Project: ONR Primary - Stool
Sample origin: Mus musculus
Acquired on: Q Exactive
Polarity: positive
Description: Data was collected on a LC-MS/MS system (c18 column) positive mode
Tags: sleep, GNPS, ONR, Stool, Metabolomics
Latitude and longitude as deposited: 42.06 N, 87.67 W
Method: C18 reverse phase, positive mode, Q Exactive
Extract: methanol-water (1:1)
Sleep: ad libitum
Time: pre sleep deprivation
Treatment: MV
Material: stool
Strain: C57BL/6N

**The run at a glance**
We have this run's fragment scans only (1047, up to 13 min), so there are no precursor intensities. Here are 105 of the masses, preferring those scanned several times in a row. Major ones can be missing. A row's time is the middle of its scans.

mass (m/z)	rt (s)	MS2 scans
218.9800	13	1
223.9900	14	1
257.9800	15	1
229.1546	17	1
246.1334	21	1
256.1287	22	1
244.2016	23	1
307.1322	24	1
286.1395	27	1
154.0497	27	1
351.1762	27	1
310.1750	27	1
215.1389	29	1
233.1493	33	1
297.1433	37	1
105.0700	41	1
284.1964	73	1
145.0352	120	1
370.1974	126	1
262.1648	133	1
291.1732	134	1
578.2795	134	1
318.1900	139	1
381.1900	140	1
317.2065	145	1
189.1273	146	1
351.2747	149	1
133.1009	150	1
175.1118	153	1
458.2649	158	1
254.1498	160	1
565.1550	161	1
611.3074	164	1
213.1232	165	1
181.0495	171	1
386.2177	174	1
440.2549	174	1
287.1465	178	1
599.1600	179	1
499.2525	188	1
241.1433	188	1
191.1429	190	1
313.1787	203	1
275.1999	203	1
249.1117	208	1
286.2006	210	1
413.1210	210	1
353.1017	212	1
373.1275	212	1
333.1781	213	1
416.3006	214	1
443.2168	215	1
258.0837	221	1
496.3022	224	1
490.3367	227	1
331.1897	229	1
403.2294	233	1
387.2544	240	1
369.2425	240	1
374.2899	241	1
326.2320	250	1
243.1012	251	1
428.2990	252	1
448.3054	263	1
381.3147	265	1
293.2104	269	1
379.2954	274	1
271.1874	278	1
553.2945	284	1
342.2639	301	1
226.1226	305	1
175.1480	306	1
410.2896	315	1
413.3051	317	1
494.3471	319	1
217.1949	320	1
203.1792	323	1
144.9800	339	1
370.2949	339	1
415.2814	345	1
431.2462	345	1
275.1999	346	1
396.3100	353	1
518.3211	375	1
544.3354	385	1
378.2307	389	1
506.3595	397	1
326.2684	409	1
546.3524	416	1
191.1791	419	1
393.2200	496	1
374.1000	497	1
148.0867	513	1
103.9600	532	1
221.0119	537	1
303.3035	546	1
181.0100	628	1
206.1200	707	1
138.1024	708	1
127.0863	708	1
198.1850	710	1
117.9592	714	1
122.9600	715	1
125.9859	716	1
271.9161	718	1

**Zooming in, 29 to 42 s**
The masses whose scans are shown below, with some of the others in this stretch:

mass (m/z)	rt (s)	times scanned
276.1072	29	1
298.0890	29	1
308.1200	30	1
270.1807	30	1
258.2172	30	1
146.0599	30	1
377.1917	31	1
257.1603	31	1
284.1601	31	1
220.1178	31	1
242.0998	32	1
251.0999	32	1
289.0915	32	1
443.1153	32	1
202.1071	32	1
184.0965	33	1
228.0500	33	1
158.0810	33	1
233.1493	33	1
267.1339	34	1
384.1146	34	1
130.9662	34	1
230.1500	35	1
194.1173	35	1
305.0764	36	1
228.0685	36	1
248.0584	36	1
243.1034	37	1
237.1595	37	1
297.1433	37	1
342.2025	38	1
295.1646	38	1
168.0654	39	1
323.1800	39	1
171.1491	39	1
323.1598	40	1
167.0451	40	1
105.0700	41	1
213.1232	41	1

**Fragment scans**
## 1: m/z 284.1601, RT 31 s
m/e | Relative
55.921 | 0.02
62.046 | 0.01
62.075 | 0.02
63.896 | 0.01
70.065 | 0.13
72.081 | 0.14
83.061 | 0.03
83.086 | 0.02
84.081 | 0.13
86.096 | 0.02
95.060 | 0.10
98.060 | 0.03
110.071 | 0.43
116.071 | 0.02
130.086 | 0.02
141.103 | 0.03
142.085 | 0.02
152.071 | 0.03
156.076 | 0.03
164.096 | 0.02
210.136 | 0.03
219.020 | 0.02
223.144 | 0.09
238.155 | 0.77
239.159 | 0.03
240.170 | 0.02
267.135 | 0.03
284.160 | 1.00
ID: The ion is C13H22N3O4+.
Peaks:
  284.160 precursor
  238.155 C12H20N3O2+ loss of CH2O2
  223.144 C12H19N2O2+ loss of CH3NO2
  110.071 C5H8N3+
  95.060 C5H7N2+
  84.081 C5H10N+
  83.061 C4H7N2+
  72.081 C4H10N+
  70.065 C4H8N+

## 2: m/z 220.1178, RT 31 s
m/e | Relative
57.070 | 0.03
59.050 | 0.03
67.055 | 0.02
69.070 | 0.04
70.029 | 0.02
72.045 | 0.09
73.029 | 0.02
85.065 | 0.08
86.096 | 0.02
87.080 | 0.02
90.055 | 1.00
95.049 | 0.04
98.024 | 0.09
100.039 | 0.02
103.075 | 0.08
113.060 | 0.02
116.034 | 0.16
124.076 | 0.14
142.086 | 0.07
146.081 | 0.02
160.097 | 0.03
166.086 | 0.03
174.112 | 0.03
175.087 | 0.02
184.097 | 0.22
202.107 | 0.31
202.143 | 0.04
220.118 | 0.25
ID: Level 2: pantothenic acid | C9H17NO5 | [M+H]+ | O=C(NCCC(=O)O)C(O)C(C)(C)CO. Belongs to Organooxygen compounds.
Peaks:
  220.118 precursor
  202.107 C9H16NO4+ loss of H2O
  184.097 C9H14NO3+ loss of 2 H2O
  174.112 C8H16NO3+ loss of CH2O2
  166.086 C9H12NO2+ loss of 3 H2O
  160.097 C7H14NO3+ loss of C2H4O2
  142.086 C7H12NO2+ loss of C2H6O3
  124.076 C7H10NO+
  116.034 C4H6NO3+
  113.060 C6H9O2+
  103.075 C5H11O2+
  100.039 C4H6NO2+
  98.024 C4H4NO2+
  95.049 C6H7O+
  90.055 C3H8NO2+
  87.080 C5H11O+
  86.096 C5H12N+
  85.065 C5H9O+
  73.029 C3H5O2+
  72.045 C3H6NO+
  70.029 C3H4NO+
  69.070 C5H9+
  67.055 C5H7+
  59.050 C3H7O+
  57.070 C4H9+

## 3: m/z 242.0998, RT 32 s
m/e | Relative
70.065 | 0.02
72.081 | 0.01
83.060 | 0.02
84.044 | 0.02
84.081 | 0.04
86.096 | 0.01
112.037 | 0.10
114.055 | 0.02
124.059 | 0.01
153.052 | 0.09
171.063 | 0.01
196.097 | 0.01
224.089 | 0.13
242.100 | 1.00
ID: Elutes with scan 2, and together they fit one molecule, C9H17NO5, as [M+H]+ there and [M+Na]+ here. Tentatively pantothenic acid, CC(C)(CO)C(O)C(=O)NCCC(=O)O (C9H17NO5, [M+Na]+).
Chance of each structure for C9H17NO5 [M+Na]+:
  pantothenic acid, CC(C)(CO)C(O)C(=O)NCCC(=O)O, p=0.58
  2-[(2,4-dihydroxy-3,3-dimethylbutanoyl)amino]propanoic acid, CC(NC(=O)C(O)C(C)(C)CO)C(=O)O, p=0.05
  other, p=0.37
Peaks:
  242.100 precursor
  224.089 C9H15NNaO4+ loss of H2O
  171.063 C6H12NaO4+ loss of C3H5NO
  153.052 C6H10NaO3+ loss of C3H7NO2
  114.055 C5H8NO2+
  112.037 C3H7NNaO2+
  86.096 C5H12N+
  84.081 C5H10N+
  84.044 C4H6NO+
  72.081 C4H10N+
  70.065 C4H8N+

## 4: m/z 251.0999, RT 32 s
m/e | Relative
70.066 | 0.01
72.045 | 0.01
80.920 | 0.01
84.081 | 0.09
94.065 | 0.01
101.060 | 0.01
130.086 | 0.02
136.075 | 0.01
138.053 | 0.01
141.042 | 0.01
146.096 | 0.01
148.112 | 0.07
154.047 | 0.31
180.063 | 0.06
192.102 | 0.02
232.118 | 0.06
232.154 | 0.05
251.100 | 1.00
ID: C10H16N2NaO4+; most likely C10H16N2O4 as [M+Na]+. No structure assigned. Class: Carboxylic acids and derivatives.
Peaks:
  251.100 precursor
  180.063 C7H11NNaO3+ loss of C3H5NO
  154.047 C5H9NNaO3+ loss of C5H7NO
  138.053 C5H9NNaO2+
  130.086 C6H12NO2+
  101.060 C5H9O2+
  94.065 C6H8N+
  84.081 C5H10N+
  70.066 C4H8N+

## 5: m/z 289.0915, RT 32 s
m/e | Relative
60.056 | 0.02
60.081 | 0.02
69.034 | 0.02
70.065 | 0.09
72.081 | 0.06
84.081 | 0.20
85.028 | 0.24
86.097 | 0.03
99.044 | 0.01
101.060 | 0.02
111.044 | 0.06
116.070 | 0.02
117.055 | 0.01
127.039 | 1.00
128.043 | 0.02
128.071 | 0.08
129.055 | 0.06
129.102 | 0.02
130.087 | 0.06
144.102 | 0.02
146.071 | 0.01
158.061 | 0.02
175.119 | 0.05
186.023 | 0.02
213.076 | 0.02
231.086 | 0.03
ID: Losses from the precursor: C6H10O5 to 127.039. Small ions: 130.087 C6H12NO2+, 129.055 C6H9O3+, 128.071 C6H10NO2+, 127.039 C6H7O3+, 111.044 C6H7O2+, 85.028 C4H5O2+, 84.081 C5H10N+, 70.065 C4H8N+.

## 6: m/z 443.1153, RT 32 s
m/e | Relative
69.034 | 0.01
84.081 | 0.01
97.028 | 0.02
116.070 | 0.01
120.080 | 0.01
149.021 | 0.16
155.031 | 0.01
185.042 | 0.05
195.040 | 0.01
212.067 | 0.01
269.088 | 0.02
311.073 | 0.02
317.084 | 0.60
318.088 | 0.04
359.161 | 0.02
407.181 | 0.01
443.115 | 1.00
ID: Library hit: Cc1occc(=O)c1OC1OC(COC2OCC(O)(CO)C2O)C(O)C(O)C1O; C17H24O12; [M+Na]+. Stereochemistry is not determined. (Organic oxygen compounds / Organooxygen compounds).
Peaks:
  443.115 precursor
  317.084 C11H18NaO9+
  311.073 C12H16NaO8+
  185.042 C6H10NaO5+
  149.021 C6H6NaO3+

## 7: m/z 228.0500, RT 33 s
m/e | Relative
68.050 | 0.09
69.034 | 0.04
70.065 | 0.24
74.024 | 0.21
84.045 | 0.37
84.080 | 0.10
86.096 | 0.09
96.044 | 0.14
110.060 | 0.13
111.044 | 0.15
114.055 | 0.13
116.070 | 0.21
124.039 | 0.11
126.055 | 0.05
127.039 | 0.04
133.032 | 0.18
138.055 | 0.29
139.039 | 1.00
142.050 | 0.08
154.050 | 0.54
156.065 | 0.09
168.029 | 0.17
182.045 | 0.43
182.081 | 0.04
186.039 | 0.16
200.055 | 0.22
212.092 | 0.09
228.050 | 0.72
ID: The ion is C9H10NO6+. Class: Carboxylic acids and derivatives.
Peaks:
  228.050 precursor
  200.055 C8H10NO5+ loss of CO
  186.039 C7H8NO5+ loss of C2H2O
  182.045 C8H8NO4+ loss of CH2O2
  168.029 C7H6NO4+ loss of C2H4O2
  156.065 C7H10NO3+ loss of C2O3
  154.050 C7H8NO3+ loss of C2H2O3
  142.050 C6H8NO3+ loss of C3H2O3
  139.039 C7H7O3+ loss of C2H3NO3
  138.055 C7H8NO2+ loss of C2H2O4
  127.039 C6H7O3+
  126.055 C6H8NO2+
  124.039 C6H6NO2+
  114.055 C5H8NO2+
  111.044 C6H7O2+
  110.060 C6H8NO+
  96.044 C5H6NO+
  84.045 C4H6NO+
  74.024 C2H4NO2+
  69.034 C4H5O+
  68.050 C4H6N+

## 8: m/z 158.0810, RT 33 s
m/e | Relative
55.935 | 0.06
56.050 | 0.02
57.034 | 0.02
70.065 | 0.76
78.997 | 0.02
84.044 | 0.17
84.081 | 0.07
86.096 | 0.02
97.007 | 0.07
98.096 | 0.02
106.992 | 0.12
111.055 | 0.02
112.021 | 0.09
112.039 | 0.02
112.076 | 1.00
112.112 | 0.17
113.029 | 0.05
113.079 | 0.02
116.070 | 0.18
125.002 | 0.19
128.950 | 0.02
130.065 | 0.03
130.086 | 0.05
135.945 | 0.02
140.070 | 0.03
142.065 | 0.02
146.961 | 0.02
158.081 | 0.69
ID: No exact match. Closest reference: a known compound, CCCC(NC(C)=O)C(=O)O ([M+H]+ 160.0968), shifted by -2.0157 (-H2). (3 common, 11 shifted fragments) Formula C7H11NO3, [M+H]+. The formula is firmer than the structure.
Peaks:
  158.081 precursor
  140.070 C7H10NO2+ loss of H2O
  116.070 C5H10NO2+ loss of C2H2O
  112.076 C6H10NO+ loss of CH2O2
  112.039 C5H6NO2+ loss of C2H6O
  86.096 C5H12N+ loss of C2O3
  84.081 C5H10N+ loss of C2H2O3
  84.044 C4H6NO+ loss of C3H6O2
  70.065 C4H8N+ loss of C3H4O3
  56.050 C3H6N+

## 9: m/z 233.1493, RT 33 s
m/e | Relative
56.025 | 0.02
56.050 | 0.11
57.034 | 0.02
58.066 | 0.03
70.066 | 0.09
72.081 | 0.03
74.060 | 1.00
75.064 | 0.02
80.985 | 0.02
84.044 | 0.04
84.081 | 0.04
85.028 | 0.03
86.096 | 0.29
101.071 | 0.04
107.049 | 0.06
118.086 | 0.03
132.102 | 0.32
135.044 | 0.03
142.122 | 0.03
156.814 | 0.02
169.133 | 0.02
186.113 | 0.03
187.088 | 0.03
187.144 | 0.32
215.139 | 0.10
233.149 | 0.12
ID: The ion is C10H21N2O4+. Class: Carboxylic acids and derivatives.
Peaks:
  233.149 precursor
  215.139 C10H19N2O3+ loss of H2O
  187.144 C9H19N2O2+ loss of CH2O2
  132.102 C6H14NO2+
  107.049 C7H7O+
  86.096 C5H12N+
  84.081 C5H10N+
  74.060 C3H8NO+
  70.066 C4H8N+
  56.050 C3H6N+

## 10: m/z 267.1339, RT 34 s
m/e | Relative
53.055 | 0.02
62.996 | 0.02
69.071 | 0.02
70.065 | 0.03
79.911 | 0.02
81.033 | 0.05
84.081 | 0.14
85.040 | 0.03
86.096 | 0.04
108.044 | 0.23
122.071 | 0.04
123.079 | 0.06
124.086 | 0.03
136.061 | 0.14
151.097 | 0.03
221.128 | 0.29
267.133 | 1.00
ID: C13H19N2O4+; most likely C13H18N2O4 as [M+H]+. No structure assigned. A better scan would help confirm this.
Peaks:
  267.133 precursor
  221.128 C12H17N2O2+ loss of CH2O2
  151.097 C6H15O4+
  108.044 C6H6NO+
  86.096 C5H12N+
  85.040 C3H5N2O+
  84.081 C5H10N+
  81.033 C5H5O+
  70.065 C4H8N+
  69.071 C5H9+

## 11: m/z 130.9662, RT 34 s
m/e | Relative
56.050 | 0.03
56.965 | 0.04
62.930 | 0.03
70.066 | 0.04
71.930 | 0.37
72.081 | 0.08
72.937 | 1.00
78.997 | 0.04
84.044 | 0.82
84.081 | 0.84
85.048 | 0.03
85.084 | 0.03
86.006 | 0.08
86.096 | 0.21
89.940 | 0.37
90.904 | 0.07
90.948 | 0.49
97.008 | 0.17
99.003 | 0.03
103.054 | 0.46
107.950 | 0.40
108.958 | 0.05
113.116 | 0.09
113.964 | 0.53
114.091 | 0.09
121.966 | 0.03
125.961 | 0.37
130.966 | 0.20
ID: Likely inorganic or metal-containing ion.

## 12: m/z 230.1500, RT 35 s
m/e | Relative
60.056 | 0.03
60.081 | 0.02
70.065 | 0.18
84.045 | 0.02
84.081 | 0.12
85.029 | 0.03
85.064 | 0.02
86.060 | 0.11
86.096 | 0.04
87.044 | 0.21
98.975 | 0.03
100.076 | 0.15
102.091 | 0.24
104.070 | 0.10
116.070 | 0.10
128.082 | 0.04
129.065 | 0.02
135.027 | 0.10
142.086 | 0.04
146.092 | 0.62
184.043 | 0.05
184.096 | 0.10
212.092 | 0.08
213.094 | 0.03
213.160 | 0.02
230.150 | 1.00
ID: Ion formula probably C10H20N3O3+.
Peaks:
  230.150 precursor
  184.096 C9H14NO3+ loss of CH6N2
  146.092 C5H12N3O2+ loss of C5H8O
  142.086 C7H12NO2+ loss of C3H8N2O
  128.082 C5H10N3O+
  116.070 C5H10NO2+
  104.070 C4H10NO2+
  102.091 C5H12NO+
  100.076 C5H10NO+
  87.044 C4H7O2+
  86.096 C5H12N+
  86.060 C4H8NO+
  85.029 C4H5O2+
  84.081 C5H10N+
  70.065 C4H8N+

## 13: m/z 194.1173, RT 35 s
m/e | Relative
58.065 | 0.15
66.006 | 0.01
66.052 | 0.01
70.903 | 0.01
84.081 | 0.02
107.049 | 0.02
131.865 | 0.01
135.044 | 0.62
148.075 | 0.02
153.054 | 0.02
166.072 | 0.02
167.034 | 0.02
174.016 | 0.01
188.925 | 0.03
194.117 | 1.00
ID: Tentatively (4-carboxyphenyl)methyl-trimethylazanium, C[N+](C)(C)Cc1ccc(C(=O)O)cc1 or a related isomer (C11H16NO2, [M]+).
Chance of each structure for C11H16NO2 [M]+:
  (4-carboxyphenyl)methyl-trimethylazanium, C[N+](C)(C)Cc1ccc(C(=O)O)cc1, p=0.49
  (3-carboxyphenyl)methyl-trimethylazanium, C[N+](C)(C)Cc1cccc(C(=O)O)c1, p=0.06
  other, p=0.45
Peaks:
  194.117 precursor
  135.044 C8H7O2+ loss of C3H9N
  58.065 C3H8N+

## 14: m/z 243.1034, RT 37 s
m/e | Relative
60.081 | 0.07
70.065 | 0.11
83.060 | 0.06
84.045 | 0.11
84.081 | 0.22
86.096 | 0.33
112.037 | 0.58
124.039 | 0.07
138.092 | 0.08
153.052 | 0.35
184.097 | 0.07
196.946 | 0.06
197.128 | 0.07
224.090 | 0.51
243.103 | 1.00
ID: No annotation.

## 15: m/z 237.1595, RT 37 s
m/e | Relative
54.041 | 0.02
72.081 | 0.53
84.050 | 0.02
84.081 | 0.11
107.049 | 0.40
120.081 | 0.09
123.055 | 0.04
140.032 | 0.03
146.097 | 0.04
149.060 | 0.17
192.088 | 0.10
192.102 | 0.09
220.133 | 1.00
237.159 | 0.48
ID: Tentatively N-(4-aminobutyl)-3-(4-hydroxyphenyl)propanimidic acid, NCCCCNC(=O)CCc1ccc(O)cc1 (C13H20N2O2, [M+H]+).
Chance of each structure for C13H20N2O2 [M+H]+:
  N-(4-aminobutyl)-3-(4-hydroxyphenyl)propanimidic acid, NCCCCNC(=O)CCc1ccc(O)cc1, p=0.63
  N-(4-aminobutyl)-3-(2-hydroxyphenyl)propanamide, NCCCCNC(=O)CCc1ccccc1O, p=0.04
  other, p=0.33
Peaks:
  237.159 precursor
  220.133 C13H18NO2+ loss of NH3
  192.102 C11H14NO2+ loss of C2H7N
  149.060 C9H9O2+ loss of C4H12N2
  123.055 C6H7N2O+
  120.081 C8H10N+
  107.049 C7H7O+
  84.081 C5H10N+
  72.081 C4H10N+

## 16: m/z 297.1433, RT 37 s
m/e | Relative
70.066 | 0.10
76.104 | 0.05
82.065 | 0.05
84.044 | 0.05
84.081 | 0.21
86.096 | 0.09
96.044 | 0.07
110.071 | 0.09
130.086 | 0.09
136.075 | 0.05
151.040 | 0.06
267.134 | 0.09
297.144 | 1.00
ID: C14H21N2O5+; most likely C14H20N2O5 as [M+H]+. No structure assigned. Class: Carboxylic acids and derivatives. A better scan would help confirm this.
Chance of each structure for C14H20N2O5 [M+H]+:
  CC(=O)NC(CCCCn1cc(O)c(=O)cc1C)C(=O)O (in silico), p=0.05
  CC(=O)NC(CCCCn1ccc(=O)c(O)c1C)C(=O)O (in silico), p=0.04
  CC(=O)NC(CCCCNCC(=O)c1ccco1)C(=O)O (in silico), p=0.03
  other, p=0.88
Peaks:
  297.144 precursor
  267.134 C13H19N2O4+ loss of CH2O
  151.040 C8H7O3+
  136.075 C8H10NO+
  130.086 C6H12NO2+
  96.044 C5H6NO+
  86.096 C5H12N+
  84.081 C5H10N+
  84.044 C4H6NO+
  82.065 C5H8N+
  70.066 C4H8N+

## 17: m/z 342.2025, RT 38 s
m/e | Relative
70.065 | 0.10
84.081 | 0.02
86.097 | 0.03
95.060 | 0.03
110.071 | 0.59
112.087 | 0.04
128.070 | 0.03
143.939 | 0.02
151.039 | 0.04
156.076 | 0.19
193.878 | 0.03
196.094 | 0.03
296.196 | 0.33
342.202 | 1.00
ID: C16H28N3O5+; most likely C16H27N3O5 as [M+H]+. No structure assigned. Class: Carboxylic acids and derivatives.
Chance of each structure for C16H27N3O5 [M+H]+:
  O=C(CC(O)CCCCCCCO)NC(Cc1cnc[nH]1)C(=O)O (in silico), p=0.16
  other, p=0.84
Peaks:
  342.202 precursor
  296.196 C15H26N3O3+ loss of CH2O2
  156.076 C6H10N3O2+
  151.039 C8H7O3+
  128.070 C6H10NO2+
  112.087 C5H10N3+
  110.071 C5H8N3+
  95.060 C5H7N2+
  86.097 C5H12N+
  70.065 C4H8N+

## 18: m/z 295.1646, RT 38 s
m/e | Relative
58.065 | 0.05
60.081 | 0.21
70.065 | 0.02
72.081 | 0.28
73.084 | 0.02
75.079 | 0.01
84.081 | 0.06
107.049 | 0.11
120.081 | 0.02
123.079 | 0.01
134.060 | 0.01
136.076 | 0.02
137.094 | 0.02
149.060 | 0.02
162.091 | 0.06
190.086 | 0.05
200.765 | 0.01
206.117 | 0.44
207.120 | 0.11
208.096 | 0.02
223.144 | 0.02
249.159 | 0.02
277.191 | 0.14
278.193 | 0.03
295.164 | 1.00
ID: Ion formula probably C15H23N2O4+. Class: Carboxylic acids and derivatives.
Chance of each structure:
  CC(C(=O)NC(Cc1ccc(O)cc1)C(=O)O)[N+](C)(C)C as [M]+ (in silico), p=0.17
  2-(6-aminohexanoylamino)-3-(4-hydroxyphenyl)propanoic acid, NCCCCCC(=O)NC(Cc1ccc(O)cc1)C(=O)O as [M+H]+, p=0.03
  other, p=0.80
Peaks:
  295.164 precursor
  249.159 C14H21N2O2+ loss of CH2O2
  223.144 C12H19N2O2+ loss of C3H4O2
  206.117 C12H16NO2+ loss of C3H7NO2
  190.086 C11H12NO2+
  162.091 C10H12NO+
  107.049 C7H7O+
  84.081 C5H10N+
  72.081 C4H10N+
  70.065 C4H8N+
  60.081 C3H10N+
  58.065 C3H8N+

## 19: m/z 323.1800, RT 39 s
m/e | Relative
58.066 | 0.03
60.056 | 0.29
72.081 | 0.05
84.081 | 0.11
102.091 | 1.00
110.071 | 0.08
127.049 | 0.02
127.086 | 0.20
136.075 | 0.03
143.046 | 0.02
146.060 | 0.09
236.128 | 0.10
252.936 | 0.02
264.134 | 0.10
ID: Small ions: 127.086 C6H11N2O+, 110.071 C5H8N3+, 102.091 C5H12NO+, 84.081 C5H10N+, 72.081 C4H10N+.

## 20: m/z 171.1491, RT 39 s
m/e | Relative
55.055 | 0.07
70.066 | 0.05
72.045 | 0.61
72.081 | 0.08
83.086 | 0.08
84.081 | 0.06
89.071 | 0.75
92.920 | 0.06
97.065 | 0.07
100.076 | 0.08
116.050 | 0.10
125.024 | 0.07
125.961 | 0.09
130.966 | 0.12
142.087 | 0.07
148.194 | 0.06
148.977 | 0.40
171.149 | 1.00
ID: Tentatively 3-Cyclohexyl-1,1-dimethylurea, CN(C)C(=O)NC1CCCCC1 (C9H18N2O, [M+H]+).
Chance of each structure for C9H18N2O [M+H]+:
  3-Cyclohexyl-1,1-dimethylurea, CN(C)C(=O)NC1CCCCC1, p=0.55
  other, p=0.45
Peaks:
  171.149 precursor
  100.076 C5H10NO+ loss of C4H9N
  97.065 C6H9O+ loss of C3H10N2
  89.071 C3H9N2O+ loss of C6H10
  84.081 C5H10N+ loss of C4H9NO
  83.086 C6H11+ loss of C3H8N2O
  72.081 C4H10N+ loss of C5H9NO
  72.045 C3H6NO+ loss of C6H13N
  70.066 C4H8N+
  55.055 C4H7+

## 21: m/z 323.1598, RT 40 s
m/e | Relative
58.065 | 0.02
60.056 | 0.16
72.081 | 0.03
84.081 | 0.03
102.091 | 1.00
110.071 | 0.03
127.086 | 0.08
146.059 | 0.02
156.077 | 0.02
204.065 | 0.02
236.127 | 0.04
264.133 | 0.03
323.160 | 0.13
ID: Ion formula probably C16H23N2O5+. Another ion of the same compound would help confirm this.
Peaks:
  323.160 precursor
  127.086 C6H11N2O+
  102.091 C5H12NO+

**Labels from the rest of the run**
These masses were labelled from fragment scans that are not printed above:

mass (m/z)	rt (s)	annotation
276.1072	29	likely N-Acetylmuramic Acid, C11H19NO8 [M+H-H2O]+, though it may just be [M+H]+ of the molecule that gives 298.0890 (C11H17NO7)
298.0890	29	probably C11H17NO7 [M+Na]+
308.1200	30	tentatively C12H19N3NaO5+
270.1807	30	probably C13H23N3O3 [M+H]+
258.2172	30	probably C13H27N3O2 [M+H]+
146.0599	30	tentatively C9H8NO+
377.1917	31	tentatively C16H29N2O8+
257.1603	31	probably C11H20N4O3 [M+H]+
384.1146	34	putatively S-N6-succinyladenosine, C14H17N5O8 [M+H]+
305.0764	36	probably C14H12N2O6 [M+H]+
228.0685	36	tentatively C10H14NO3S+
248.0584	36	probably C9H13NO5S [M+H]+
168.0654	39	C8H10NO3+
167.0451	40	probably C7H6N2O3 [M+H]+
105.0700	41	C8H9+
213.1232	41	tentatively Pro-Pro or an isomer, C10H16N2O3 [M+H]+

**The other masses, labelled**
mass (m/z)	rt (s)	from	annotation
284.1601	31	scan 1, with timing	probably [M+NH4]+ of the molecule that gives 267.1339 (C13H18N2O4)
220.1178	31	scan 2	putatively pantothenic acid, C9H17NO5 [M+H]+
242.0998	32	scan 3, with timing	probably [M+Na]+ of the molecule that gives 220.1178 (putatively pantothenic acid)
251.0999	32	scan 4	probably C10H16N2O4 [M+Na]+
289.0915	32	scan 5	no label
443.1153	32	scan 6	putatively Cc1occc(=O)c1OC1OC(COC2OCC(O)(CO)C2O)C(O)C(O)C1O or an isomer, C17H24O12 [M+Na]+
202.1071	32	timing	probably [M+H-H2O]+ of the molecule that gives 220.1178 (putatively pantothenic acid)
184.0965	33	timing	probably [M+H-2H2O]+ of the molecule that gives 220.1178 (putatively pantothenic acid)
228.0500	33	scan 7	C9H10NO6+
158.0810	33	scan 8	probably C7H11NO3 [M+H]+
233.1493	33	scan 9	C10H21N2O4+
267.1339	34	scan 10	probably C13H18N2O4 [M+H]+
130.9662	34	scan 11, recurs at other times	probably an inorganic or metal-containing ion (perhaps background, or a peak's tail)
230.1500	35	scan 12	tentatively C10H20N3O3+
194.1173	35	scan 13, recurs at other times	tentatively (4-carboxyphenyl)methyl-trimethylazanium or an isomer, C11H16NO2 [M]+, usually a lab contaminant (perhaps background, or a peak's tail)
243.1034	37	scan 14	no label
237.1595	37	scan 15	tentatively N-(4-aminobutyl)-3-(4-hydroxyphenyl)propanimidic acid, C13H20N2O2 [M+H]+
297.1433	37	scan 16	probably C14H20N2O5 [M+H]+
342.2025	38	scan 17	probably C16H27N3O5 [M+H]+
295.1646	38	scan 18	tentatively C15H23N2O4+
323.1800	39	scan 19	no label
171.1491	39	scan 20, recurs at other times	tentatively 3-Cyclohexyl-1,1-dimethylurea, C9H18N2O [M+H]+ (perhaps background, or a peak's tail)
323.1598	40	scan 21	tentatively C16H23N2O5+

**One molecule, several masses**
- At 31 s, 4 masses probably come from one molecule, putatively pantothenic acid (C9H17NO5): 220.1178 [M+H]+, 242.0998 [M+Na]+, 202.1071 [M+H-H2O]+ and 184.0965 [M+H-2H2O]+.
- At 34 s, 2 masses probably come from one molecule, C13H18N2O4: 267.1339 [M+H]+ and 284.1601 [M+NH4]+.